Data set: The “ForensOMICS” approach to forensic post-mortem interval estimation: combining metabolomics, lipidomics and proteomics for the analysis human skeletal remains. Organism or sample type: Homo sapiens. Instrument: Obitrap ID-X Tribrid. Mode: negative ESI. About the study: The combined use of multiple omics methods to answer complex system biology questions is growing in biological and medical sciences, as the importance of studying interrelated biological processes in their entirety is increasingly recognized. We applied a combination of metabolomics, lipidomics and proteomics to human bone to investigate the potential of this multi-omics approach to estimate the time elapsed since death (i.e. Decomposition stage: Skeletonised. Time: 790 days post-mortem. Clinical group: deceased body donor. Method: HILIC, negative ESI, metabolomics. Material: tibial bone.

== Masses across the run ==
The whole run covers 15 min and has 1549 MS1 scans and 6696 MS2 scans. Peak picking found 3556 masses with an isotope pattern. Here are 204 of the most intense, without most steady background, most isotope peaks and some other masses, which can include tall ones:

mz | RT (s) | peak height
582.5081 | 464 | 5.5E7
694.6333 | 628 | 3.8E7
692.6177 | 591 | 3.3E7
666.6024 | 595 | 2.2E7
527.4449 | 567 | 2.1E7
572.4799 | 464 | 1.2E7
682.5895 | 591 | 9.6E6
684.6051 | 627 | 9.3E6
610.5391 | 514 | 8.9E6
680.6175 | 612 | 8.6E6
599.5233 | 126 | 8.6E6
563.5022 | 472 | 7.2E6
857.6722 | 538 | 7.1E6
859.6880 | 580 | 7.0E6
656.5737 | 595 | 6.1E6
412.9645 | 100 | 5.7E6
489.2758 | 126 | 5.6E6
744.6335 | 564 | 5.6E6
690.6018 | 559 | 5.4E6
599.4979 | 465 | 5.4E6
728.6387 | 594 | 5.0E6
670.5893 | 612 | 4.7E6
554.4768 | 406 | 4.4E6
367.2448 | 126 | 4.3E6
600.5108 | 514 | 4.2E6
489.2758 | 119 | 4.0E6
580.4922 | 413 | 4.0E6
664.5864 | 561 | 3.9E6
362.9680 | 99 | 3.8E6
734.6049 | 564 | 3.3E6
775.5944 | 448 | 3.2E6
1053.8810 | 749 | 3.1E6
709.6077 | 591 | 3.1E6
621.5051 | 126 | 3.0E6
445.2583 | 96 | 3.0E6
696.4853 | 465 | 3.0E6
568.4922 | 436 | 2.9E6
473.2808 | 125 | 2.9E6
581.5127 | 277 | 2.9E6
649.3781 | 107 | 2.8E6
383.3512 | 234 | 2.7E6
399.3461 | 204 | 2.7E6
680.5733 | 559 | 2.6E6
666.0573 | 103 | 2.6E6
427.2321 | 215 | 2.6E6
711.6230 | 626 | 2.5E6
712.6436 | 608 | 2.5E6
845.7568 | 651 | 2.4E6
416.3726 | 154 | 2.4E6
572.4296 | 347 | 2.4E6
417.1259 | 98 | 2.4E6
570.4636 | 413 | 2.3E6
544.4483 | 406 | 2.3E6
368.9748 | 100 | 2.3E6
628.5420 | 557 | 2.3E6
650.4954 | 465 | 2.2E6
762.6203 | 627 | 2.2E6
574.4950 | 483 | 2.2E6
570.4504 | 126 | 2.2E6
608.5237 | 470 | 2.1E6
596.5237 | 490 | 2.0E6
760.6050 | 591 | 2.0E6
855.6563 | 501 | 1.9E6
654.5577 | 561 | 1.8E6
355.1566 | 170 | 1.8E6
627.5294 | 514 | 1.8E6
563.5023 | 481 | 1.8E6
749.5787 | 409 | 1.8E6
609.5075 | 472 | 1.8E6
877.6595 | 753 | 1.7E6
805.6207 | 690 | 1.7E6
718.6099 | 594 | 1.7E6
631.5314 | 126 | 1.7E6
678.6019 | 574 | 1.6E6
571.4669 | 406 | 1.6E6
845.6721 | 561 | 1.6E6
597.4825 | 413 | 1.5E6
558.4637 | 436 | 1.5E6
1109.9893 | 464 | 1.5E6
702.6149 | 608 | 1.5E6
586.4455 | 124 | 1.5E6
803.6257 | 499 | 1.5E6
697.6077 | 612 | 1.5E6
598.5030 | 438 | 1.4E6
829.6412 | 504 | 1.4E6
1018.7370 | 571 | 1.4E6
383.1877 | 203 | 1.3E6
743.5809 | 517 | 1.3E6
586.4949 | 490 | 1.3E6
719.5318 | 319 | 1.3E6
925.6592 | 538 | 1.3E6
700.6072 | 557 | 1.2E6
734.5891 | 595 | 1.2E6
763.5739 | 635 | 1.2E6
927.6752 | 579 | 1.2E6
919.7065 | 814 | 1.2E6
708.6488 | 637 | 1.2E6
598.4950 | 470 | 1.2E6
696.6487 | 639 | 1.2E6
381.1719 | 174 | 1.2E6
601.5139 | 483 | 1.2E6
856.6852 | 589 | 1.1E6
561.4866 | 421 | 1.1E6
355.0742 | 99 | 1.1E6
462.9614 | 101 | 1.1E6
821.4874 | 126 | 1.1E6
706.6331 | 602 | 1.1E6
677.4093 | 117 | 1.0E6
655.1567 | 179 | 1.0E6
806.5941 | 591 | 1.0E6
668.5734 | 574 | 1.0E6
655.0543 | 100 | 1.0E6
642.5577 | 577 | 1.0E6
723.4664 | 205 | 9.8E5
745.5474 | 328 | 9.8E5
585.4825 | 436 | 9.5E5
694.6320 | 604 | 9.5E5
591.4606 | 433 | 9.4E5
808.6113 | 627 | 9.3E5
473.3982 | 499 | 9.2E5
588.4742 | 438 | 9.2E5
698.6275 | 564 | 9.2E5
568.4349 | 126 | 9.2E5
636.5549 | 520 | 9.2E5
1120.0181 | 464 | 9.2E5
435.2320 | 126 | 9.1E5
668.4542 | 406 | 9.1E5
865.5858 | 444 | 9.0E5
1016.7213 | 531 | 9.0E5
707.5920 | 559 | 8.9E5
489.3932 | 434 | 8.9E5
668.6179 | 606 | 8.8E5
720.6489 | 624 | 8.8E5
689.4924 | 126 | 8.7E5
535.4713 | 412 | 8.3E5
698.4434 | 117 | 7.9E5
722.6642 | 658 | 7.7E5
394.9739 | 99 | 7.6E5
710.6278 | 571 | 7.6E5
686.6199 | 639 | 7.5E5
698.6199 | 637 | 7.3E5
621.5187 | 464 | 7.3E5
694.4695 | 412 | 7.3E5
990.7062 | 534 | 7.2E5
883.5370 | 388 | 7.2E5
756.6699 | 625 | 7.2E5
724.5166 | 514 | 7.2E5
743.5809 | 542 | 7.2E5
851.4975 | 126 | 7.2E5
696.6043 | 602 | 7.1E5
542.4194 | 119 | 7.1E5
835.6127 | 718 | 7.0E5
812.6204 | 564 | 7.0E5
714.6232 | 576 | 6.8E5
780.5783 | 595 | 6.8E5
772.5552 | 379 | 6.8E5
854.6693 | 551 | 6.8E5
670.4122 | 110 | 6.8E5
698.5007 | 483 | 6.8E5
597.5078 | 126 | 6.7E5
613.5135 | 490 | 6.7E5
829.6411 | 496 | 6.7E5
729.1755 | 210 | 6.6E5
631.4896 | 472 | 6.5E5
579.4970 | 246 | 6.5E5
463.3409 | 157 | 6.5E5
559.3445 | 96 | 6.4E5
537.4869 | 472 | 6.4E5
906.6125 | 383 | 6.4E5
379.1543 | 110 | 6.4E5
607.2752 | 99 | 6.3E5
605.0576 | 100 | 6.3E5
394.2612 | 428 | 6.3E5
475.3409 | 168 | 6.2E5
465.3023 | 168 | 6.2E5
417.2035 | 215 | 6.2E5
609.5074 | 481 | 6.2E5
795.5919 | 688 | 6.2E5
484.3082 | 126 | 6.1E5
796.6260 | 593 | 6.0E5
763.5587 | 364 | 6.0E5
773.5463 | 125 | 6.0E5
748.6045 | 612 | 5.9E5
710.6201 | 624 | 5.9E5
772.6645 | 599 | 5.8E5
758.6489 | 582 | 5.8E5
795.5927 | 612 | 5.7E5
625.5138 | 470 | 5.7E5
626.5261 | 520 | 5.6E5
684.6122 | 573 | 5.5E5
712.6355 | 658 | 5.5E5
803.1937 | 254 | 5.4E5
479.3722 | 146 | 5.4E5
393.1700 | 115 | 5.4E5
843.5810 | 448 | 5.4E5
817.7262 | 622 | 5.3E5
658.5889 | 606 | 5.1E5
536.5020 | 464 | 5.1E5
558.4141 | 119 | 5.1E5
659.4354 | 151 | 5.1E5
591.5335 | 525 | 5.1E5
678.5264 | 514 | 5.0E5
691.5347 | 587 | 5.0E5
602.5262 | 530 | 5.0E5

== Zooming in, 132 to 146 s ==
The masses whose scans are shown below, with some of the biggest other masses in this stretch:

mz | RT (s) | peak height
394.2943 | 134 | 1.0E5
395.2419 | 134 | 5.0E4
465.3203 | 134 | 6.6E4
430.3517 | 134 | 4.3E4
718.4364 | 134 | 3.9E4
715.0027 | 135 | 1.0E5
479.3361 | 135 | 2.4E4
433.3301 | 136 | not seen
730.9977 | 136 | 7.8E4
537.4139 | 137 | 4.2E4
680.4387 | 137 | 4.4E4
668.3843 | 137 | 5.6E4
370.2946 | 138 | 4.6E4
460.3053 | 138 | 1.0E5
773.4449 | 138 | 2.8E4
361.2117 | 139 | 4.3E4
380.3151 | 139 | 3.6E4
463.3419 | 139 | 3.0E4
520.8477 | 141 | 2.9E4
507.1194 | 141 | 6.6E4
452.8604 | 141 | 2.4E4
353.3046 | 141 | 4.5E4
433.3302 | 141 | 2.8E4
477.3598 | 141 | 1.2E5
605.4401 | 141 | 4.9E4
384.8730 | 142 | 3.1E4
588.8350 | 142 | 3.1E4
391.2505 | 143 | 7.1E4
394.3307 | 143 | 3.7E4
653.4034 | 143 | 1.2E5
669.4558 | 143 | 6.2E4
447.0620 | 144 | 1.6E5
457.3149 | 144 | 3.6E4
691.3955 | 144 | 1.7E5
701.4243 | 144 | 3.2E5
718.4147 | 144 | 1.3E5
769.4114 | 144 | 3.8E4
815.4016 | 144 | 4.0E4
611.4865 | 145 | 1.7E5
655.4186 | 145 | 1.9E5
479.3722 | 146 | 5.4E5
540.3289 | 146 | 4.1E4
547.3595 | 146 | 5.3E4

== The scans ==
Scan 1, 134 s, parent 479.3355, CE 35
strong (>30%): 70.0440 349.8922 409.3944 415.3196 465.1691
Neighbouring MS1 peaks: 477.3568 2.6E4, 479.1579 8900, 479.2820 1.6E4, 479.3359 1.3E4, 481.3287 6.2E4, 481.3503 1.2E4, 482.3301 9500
Ion formula probably C28H47O6-. Much of the strong signal is not assigned to this ion. The spectrum may be mixed.

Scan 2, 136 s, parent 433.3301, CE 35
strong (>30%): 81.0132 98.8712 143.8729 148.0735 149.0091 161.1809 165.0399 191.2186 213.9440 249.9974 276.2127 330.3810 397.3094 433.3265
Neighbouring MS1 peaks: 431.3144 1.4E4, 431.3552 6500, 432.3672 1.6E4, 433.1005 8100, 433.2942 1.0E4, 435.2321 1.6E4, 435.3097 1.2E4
Ion formula probably C27H45O4-. A better scan would help confirm this. Much of the strong signal is not assigned to this ion.

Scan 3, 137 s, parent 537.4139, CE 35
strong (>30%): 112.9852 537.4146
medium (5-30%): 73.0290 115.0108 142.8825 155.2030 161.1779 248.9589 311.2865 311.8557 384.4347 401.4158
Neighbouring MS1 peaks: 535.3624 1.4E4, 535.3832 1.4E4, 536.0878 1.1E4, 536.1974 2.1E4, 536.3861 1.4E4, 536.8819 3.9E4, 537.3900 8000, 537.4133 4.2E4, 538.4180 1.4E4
Ion formula probably C32H57O6-. A better scan would help confirm this. Much of the strong signal is not assigned to this ion. The spectrum may be mixed.

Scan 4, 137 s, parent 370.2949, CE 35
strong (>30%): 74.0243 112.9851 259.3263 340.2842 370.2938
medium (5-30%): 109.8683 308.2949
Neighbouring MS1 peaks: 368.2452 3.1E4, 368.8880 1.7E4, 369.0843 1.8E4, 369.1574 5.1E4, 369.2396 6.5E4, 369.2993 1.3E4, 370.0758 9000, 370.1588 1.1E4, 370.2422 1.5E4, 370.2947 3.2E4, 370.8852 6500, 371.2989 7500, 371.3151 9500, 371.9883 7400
Ion formula probably C21H40NO4-. The spectrum may be mixed.

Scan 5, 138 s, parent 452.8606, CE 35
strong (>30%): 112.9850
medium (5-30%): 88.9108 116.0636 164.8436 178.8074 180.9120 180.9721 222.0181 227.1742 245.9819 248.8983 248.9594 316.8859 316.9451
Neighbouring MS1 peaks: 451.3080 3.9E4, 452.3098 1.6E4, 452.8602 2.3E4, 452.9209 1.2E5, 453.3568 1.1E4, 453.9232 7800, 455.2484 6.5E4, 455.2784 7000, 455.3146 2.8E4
Likely inorganic or metal-containing ion. The spectrum may be mixed.

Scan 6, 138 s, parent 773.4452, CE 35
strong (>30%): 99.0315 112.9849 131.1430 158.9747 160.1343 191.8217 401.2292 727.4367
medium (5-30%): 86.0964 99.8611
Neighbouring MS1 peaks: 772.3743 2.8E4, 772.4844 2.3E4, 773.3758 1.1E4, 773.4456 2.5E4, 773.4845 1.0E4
Losses from the precursor: CH2O2 to 727.4367.

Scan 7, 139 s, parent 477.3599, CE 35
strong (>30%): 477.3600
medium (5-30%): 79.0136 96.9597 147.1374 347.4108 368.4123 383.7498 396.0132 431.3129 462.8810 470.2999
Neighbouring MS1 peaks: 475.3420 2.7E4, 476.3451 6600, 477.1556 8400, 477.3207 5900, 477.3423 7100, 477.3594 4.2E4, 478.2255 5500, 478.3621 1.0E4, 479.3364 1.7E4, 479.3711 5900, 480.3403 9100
Ion formula probably C29H49O5-. Another ion of the same compound would help confirm this.

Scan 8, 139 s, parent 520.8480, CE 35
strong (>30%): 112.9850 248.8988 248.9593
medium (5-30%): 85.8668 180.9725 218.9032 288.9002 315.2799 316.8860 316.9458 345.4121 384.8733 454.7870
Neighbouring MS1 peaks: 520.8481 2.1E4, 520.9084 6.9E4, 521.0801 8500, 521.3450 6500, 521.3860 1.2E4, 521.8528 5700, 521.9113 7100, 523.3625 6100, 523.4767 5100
Likely inorganic or metal-containing ion. The spectrum may be mixed.

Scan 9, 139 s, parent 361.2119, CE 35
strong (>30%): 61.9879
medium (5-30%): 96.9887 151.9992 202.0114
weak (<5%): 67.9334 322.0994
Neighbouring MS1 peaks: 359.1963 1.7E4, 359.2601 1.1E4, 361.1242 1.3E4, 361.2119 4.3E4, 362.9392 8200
Ranked ion formulas (unconfirmed): C20H29N2O4-, score 0.25.

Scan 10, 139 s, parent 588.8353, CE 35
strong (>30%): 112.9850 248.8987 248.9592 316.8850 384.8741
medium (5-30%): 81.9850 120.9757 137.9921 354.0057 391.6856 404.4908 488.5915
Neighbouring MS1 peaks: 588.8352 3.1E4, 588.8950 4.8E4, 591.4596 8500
Likely inorganic or metal-containing ion. The spectrum may be mixed.

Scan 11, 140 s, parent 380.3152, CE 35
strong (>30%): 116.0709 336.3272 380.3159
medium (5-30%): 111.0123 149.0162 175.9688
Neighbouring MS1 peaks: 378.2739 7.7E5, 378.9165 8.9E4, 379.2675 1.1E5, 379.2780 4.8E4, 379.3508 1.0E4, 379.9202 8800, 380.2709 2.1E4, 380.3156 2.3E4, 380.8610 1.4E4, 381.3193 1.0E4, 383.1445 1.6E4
Tentatively the lipid FA 18:1 amide of valine (C23H43NO3, [M-H]-). The spectrum may be mixed.
Peak formulas, by exact mass:
- m/z 380.3159 C23H42NO3- precursor
- m/z 336.3272 C22H42NO- loss of CO2
- m/z 116.0709 C5H10NO2-

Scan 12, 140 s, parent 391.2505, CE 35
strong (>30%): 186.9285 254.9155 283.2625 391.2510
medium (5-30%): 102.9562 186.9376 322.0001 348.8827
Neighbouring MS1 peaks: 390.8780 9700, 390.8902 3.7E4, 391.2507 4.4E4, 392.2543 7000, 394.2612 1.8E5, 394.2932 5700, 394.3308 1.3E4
Ion formula probably C20H39O5S-. A better scan would help confirm this. Much of the strong signal is not assigned to this ion. The spectrum may be mixed.

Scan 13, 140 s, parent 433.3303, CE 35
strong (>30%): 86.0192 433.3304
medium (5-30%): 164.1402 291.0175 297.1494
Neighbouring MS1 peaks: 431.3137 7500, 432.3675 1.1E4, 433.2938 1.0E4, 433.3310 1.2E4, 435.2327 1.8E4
Ion formula probably C27H45O4-. A better scan would help confirm this. Much of the strong signal is not assigned to this ion.

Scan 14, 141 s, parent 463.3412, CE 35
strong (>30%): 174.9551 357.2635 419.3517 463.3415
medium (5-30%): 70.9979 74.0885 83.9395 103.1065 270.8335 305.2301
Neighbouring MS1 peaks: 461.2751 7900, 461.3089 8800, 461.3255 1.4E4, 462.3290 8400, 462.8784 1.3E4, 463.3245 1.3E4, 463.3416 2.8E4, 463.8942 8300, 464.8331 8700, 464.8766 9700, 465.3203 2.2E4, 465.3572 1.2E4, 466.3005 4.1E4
Ion formula probably C28H47O5-. A better scan would help confirm this. The spectrum may be mixed.

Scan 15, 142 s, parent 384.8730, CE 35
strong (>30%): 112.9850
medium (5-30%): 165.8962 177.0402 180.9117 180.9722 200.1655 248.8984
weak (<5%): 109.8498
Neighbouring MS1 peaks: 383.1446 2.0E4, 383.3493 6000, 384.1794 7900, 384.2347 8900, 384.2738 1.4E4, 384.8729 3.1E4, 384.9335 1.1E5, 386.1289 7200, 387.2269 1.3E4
Likely inorganic or metal-containing ion. The spectrum may be mixed.

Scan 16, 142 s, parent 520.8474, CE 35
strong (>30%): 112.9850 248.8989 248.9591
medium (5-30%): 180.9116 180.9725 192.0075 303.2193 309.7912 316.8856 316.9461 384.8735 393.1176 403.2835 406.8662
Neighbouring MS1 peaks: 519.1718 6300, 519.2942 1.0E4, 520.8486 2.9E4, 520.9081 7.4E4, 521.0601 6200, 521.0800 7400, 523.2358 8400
Likely inorganic or metal-containing ion. The spectrum may be mixed.

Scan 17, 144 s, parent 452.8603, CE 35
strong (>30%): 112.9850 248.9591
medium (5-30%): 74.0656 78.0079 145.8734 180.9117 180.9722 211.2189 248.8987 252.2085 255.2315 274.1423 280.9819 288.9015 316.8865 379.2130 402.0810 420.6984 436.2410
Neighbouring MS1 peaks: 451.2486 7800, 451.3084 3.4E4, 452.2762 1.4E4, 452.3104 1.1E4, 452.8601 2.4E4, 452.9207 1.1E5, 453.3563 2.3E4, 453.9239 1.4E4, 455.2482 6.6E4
Likely inorganic or metal-containing ion. The spectrum may be mixed.

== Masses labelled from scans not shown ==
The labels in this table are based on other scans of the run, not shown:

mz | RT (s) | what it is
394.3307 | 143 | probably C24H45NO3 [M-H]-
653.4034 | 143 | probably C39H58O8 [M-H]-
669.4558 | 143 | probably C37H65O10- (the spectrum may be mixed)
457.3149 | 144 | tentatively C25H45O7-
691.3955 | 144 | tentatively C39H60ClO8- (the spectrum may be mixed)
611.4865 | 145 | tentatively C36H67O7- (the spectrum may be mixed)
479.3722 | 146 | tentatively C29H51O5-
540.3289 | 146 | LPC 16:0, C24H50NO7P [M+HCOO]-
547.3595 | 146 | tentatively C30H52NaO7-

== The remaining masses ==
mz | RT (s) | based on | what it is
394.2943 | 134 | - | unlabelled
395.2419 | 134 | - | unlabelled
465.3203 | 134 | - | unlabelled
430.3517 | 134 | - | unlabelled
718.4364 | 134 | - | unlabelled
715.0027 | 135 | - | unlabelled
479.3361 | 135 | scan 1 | tentatively C28H47O6- (the spectrum may be mixed)
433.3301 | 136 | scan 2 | tentatively C27H45O4- (the spectrum may be mixed) (not in the survey scan, so doubtful)
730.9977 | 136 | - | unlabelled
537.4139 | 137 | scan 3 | tentatively C32H57O6- (the spectrum may be mixed)
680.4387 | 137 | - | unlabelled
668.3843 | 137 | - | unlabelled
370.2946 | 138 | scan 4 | tentatively C21H40NO4- (the spectrum may be mixed)
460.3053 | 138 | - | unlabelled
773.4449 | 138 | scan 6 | unlabelled
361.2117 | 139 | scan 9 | unlabelled
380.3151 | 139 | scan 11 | tentatively FA 18:1 amide of valine, C23H43NO3 [M-H]- (the spectrum may be mixed)
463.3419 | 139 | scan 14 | tentatively C28H47O5- (the spectrum may be mixed)
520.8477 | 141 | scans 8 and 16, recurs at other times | probably an inorganic or metal-containing ion (perhaps background, or a peak's tail)
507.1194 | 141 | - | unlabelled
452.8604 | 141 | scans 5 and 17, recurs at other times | probably an inorganic or metal-containing ion (perhaps background, or a peak's tail)
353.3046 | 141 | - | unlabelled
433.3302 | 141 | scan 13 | tentatively C27H45O4- (the spectrum may be mixed)
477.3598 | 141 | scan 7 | tentatively C29H49O5-
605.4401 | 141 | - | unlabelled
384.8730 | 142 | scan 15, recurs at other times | probably an inorganic or metal-containing ion (perhaps background, or a peak's tail)
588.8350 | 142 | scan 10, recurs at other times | probably an inorganic or metal-containing ion (perhaps background, or a peak's tail)
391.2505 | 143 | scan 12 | tentatively C20H39O5S- (the spectrum may be mixed)
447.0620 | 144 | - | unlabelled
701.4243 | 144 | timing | probably [M+HCOO]- of the molecule that gives 691.3955 (tentatively C39H60O8)
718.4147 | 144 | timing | probably [M+NO3]- of the molecule that gives 691.3955 (tentatively C39H60O8)
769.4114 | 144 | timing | probably [M+CF3COO]- of the molecule that gives 691.3955 (tentatively C39H60O8)
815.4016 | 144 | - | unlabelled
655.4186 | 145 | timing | probably [M-H]- of the molecule that gives 691.3955 (tentatively C39H60O8)

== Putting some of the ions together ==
- At 144 s, 5 masses probably come from one molecule, C39H60O8: 691.3955 [M+Cl]-, 655.4186 [M-H]-, 701.4243 [M+HCOO]-, 718.4147 [M+NO3]- and 769.4114 [M+CF3COO]-.